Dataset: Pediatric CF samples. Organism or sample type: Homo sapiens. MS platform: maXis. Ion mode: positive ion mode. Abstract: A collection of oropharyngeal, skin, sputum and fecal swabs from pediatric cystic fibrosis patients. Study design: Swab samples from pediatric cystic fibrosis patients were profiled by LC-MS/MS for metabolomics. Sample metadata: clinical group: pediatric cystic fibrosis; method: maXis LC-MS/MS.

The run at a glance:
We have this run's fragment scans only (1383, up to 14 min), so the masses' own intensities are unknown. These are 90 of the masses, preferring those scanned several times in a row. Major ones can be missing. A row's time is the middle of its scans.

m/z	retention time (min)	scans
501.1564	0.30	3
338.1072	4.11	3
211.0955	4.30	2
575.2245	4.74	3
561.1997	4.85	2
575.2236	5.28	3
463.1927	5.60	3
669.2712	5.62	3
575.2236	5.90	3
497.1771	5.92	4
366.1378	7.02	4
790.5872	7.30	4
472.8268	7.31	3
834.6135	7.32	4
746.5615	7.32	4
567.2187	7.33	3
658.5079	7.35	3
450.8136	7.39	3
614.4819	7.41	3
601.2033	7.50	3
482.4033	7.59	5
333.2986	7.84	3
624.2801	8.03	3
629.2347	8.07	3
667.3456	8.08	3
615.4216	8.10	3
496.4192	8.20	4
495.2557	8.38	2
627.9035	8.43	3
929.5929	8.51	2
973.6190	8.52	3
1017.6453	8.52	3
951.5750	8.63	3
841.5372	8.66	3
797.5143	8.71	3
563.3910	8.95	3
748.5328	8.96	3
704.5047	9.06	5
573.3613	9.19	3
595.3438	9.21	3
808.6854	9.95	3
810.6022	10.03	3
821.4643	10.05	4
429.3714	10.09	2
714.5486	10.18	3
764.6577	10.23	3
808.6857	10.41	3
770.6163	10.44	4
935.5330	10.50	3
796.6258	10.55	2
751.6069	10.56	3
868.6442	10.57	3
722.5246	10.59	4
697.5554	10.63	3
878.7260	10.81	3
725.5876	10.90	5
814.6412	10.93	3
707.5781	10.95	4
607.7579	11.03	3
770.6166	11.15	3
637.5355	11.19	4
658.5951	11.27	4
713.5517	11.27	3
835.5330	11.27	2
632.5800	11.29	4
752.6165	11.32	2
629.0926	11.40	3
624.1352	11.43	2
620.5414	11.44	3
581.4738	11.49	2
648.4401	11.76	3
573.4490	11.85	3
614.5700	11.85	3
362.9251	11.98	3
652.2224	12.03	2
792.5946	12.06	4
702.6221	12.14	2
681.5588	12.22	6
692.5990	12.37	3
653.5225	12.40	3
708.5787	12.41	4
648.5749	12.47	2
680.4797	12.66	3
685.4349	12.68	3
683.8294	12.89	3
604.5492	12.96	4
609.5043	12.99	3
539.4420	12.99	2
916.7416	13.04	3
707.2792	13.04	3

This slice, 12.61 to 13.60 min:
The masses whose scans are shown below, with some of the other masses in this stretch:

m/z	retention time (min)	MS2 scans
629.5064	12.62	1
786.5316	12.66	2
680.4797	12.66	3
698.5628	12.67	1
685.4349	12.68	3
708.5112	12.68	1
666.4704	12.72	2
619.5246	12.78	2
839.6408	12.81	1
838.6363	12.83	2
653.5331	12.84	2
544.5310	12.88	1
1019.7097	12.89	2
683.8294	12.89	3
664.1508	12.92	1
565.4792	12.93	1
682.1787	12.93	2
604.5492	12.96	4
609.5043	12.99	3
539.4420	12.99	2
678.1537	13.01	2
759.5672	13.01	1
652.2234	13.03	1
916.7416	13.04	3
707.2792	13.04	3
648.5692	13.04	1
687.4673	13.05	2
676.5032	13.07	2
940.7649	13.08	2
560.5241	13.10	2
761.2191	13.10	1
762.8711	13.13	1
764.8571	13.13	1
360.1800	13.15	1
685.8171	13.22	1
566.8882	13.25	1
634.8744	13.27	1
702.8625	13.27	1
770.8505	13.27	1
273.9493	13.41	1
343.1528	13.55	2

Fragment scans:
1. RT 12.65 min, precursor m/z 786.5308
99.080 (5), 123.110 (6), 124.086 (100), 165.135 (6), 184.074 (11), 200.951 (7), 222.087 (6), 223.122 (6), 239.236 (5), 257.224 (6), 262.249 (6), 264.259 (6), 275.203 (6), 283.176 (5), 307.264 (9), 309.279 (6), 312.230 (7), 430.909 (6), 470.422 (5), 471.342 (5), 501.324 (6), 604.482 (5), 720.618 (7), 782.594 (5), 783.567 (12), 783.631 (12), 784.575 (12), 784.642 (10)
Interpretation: Small ions: 124.086 C6H10N3+, 99.080 C6H11O+.

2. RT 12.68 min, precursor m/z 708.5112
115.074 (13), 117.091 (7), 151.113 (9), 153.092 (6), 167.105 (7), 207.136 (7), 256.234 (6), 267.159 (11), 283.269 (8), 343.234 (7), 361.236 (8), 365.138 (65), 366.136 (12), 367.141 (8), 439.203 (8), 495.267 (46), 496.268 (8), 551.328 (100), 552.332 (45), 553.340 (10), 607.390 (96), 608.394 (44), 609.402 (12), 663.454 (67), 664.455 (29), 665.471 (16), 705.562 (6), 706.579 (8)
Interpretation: Precursor loses C2H7N to 663.454. Small ions: 117.091 C6H13O2+.

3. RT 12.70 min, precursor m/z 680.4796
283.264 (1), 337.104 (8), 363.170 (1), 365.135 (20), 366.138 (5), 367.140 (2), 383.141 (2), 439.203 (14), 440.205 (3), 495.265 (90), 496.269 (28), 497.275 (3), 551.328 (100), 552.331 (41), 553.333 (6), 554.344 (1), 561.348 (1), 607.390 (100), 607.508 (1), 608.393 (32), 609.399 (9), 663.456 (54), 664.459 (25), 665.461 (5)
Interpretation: [M+NH4]+ of C42H63O4P, probably Tris(2,4-di-tert-butylphenyl)phosphate, CC(C)(C)c1ccc(OP(=O)(Oc2ccc(C(C)(C)C)cc2C(C)(C)C)Oc2ccc(C(C)(C)C)cc2C(C)(C)C)c(C(C)(C)C)c1.
Annotated peaks:
439.203 C26H32O4P+
495.265 C30H40O4P+ loss of C12H27N
551.328 C34H48O4P+ loss of C8H19N
607.390 C38H56O4P+ loss of C4H11N
Structure candidates for C42H63O4P [M+NH4]+, most likely first:
0.80 Tris(2,4-di-tert-butylphenyl)phosphate, CC(C)(C)c1ccc(OP(=O)(Oc2ccc(C(C)(C)C)cc2C(C)(C)C)Oc2ccc(C(C)(C)C)cc2C(C)(C)C)c(C(C)(C)C)c1
0.20 none of these

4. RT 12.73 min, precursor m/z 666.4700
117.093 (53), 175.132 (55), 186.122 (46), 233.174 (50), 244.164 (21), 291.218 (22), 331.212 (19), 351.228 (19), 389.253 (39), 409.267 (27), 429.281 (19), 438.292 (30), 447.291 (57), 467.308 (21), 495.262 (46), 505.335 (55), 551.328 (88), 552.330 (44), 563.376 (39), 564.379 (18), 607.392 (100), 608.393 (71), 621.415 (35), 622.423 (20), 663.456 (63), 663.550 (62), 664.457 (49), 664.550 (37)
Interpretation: Precursor loses C2H7N to 621.415.

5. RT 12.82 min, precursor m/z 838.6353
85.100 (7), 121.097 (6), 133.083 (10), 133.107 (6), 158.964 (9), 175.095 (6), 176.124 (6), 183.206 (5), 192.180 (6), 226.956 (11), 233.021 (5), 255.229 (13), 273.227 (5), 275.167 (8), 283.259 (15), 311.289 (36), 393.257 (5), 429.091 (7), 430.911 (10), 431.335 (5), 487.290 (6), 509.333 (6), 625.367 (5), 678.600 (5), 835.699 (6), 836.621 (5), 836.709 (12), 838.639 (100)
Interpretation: Tentative composition C46H89NNaO10+. This ion alone may not settle the call.

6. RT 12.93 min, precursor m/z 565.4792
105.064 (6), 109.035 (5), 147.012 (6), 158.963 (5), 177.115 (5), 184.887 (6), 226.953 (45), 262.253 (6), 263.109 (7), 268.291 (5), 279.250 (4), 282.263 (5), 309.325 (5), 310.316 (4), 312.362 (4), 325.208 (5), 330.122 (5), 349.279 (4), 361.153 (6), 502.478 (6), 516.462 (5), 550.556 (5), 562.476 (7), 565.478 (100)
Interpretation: Tentative composition C33H66NaO5+. This ion alone may not settle the call.

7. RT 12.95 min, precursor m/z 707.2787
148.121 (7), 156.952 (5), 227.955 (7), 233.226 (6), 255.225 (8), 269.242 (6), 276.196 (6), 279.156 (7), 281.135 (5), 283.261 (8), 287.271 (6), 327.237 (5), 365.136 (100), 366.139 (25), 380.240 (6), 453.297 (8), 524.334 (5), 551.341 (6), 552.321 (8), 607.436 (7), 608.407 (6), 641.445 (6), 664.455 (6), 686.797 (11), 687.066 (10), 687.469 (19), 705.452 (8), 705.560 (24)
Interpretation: Tentative composition C40H44NaO10+. This scan alone may not settle the call.
Annotated peaks:
233.226 C17H29+
279.156 C14H24NaO4+
281.135 C13H22NaO5+

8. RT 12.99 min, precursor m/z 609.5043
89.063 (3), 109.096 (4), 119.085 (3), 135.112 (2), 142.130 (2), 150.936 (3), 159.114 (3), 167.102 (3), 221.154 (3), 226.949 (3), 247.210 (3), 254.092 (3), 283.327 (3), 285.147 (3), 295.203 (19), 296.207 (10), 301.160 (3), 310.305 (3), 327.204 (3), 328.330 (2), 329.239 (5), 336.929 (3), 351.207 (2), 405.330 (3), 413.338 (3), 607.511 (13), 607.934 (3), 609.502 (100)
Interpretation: Small ions: 135.112 C5H15N2O2+, 119.085 C9H11+.

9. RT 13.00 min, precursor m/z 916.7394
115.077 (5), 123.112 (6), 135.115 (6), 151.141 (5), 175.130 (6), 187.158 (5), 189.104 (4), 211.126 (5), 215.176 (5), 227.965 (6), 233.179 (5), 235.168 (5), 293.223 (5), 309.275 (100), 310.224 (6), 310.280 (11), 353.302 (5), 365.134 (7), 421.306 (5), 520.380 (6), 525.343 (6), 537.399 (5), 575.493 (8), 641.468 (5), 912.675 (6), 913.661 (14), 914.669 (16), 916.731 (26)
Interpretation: Tentative composition C59H98NO6+. This scan alone may not settle the call. Much of the strong signal is not assigned to this ion.

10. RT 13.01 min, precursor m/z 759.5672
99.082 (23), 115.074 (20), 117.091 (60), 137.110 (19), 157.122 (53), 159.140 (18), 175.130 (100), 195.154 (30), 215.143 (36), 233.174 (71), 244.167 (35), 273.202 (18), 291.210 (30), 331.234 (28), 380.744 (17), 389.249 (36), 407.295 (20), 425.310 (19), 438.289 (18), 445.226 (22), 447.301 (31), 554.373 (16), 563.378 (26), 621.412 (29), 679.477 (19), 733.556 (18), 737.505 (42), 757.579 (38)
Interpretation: Small ions: 157.122 C9H17O2+, 117.091 C6H13O2+.

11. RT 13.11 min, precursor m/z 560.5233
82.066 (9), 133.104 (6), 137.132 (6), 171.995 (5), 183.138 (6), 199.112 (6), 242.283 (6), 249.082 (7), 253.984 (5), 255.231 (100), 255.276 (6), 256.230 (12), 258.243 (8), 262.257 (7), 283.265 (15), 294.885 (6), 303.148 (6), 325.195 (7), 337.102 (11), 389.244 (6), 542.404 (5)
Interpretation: Ion C33H70NO5+, likely [M+NH4]+ of C33H66O5; structure open. This scan alone may not settle the call.
Annotated peaks:
137.132 C10H17+
183.138 C11H19O2+
242.283 C16H36N+
255.231 C16H31O2+
258.243 C15H32NO2+

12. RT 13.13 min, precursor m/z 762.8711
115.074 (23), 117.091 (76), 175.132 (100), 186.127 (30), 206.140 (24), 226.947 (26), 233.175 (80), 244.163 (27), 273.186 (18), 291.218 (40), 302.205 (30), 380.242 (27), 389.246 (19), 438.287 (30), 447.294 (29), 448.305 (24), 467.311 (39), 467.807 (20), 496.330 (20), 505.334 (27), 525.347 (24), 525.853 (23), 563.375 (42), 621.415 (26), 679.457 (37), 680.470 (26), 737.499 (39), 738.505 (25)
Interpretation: Small ions: 117.091 C6H13O2+.

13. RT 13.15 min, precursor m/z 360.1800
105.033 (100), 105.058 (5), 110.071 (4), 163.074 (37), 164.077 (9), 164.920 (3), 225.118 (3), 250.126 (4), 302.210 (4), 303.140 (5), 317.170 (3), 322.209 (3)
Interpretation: Tentative composition C20H26NO5+. This ion alone may not settle the call.
Annotated peaks:
105.033 C7H5O+
163.074 C10H11O2+ loss of C10H15NO3

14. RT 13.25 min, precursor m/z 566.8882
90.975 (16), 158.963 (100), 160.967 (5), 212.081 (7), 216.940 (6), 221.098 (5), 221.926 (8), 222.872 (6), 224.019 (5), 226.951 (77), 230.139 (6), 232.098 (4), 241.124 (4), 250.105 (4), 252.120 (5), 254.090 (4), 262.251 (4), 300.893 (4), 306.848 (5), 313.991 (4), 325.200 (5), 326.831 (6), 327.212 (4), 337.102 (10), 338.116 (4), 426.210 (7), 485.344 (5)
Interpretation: Reads as salt cluster ion.

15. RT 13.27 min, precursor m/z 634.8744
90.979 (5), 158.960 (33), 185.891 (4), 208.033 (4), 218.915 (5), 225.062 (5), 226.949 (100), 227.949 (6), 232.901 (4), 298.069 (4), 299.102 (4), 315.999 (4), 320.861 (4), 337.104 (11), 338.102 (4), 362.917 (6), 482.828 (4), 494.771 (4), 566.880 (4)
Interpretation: Reads as salt cluster ion.

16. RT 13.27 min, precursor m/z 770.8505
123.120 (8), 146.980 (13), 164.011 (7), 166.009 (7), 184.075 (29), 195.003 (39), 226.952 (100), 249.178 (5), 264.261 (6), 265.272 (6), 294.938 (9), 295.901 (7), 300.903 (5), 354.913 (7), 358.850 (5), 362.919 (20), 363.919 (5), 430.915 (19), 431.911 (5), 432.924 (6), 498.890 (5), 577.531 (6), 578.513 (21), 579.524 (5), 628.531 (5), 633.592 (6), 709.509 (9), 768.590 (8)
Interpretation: Reads as salt cluster ion. This scan alone may not settle the call.

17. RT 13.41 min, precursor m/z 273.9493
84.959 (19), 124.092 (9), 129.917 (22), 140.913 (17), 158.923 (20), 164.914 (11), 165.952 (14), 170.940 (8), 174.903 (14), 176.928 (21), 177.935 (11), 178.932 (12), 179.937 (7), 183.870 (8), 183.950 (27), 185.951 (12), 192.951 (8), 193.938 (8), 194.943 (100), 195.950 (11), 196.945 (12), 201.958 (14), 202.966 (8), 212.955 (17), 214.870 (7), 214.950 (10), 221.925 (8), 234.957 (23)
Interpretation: Reads as inorganic or metal-containing ion.

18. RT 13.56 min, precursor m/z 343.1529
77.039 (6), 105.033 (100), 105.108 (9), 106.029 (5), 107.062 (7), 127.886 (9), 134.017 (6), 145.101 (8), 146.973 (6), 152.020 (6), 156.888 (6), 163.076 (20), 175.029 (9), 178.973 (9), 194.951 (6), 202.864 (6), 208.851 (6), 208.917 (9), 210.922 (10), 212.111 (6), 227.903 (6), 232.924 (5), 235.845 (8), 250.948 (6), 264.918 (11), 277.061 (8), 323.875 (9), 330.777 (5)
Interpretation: [M+H]+ of C20H22O5; a weak lead is Di(propylene glycol) dibenzoate, CC(COCC(C)OC(=O)c1ccccc1)OC(=O)c1ccccc1 or something close to it.
Annotated peaks:
77.039 C6H5+
105.033 C7H5O+
145.101 C11H13+ loss of C9H10O5
163.076 C10H11O2+ loss of C10H12O3
Structure candidates for C20H22O5 [M+H]+, most likely first:
0.39 Di(propylene glycol) dibenzoate, CC(COCC(C)OC(=O)c1ccccc1)OC(=O)c1ccccc1
0.09 2-(2-benzoyloxypropoxy)propyl benzoate, CC(COC(=O)c1ccccc1)OCC(C)OC(=O)c1ccccc1
0.09 3-(2-benzoyloxypropoxy)propyl benzoate, CC(COCCCOC(=O)c1ccccc1)OC(=O)c1ccccc1
0.43 none of these

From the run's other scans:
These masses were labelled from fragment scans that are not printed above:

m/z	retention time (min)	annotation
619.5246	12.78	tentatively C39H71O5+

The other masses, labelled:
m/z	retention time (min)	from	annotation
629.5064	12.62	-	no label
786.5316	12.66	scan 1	no label
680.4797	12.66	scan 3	likely Tris(2,4-di-tert-butylphenyl)phosphate, C42H63O4P [M+NH4]+, usually a lab contaminant
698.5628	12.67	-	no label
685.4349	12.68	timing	probably [M+Na]+ of the molecule that gives 680.4797 (likely Tris(2,4-di-tert-butylphenyl)phosphate), usually a lab contaminant
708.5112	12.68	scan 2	no label
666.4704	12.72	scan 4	no label
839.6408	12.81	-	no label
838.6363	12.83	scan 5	tentatively C46H89NNaO10+
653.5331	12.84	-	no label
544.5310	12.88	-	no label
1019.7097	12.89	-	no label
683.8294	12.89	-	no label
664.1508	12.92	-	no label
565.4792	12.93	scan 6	tentatively C33H66NaO5+
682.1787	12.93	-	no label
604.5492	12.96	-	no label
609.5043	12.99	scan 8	no label
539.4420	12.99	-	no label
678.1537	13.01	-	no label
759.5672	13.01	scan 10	no label
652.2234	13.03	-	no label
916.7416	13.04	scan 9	tentatively C59H98NO6+ (the spectrum may be mixed)
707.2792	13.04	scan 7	tentatively C40H44NaO10+
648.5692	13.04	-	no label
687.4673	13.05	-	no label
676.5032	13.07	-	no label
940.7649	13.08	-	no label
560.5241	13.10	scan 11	probably C33H66O5 [M+NH4]+
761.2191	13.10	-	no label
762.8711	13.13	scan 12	no label
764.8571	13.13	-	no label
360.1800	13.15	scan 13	tentatively C20H26NO5+
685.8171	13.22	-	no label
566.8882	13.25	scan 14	probably a salt cluster ion
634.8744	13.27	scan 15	probably a salt cluster ion
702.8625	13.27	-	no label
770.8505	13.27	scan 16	probably a salt cluster ion
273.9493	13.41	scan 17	probably an inorganic or metal-containing ion
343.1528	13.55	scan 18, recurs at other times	tentatively Di(propylene glycol) dibenzoate or an isomer, C20H22O5 [M+H]+, usually a lab contaminant (perhaps background, or a peak's tail)

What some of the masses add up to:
- At 12.66 min, 2 masses probably come from one molecule, likely Tris(2,4-di-tert-butylphenyl)phosphate (C42H63O4P), usually a lab contaminant: 680.4797 [M+NH4]+ and 685.4349 [M+Na]+.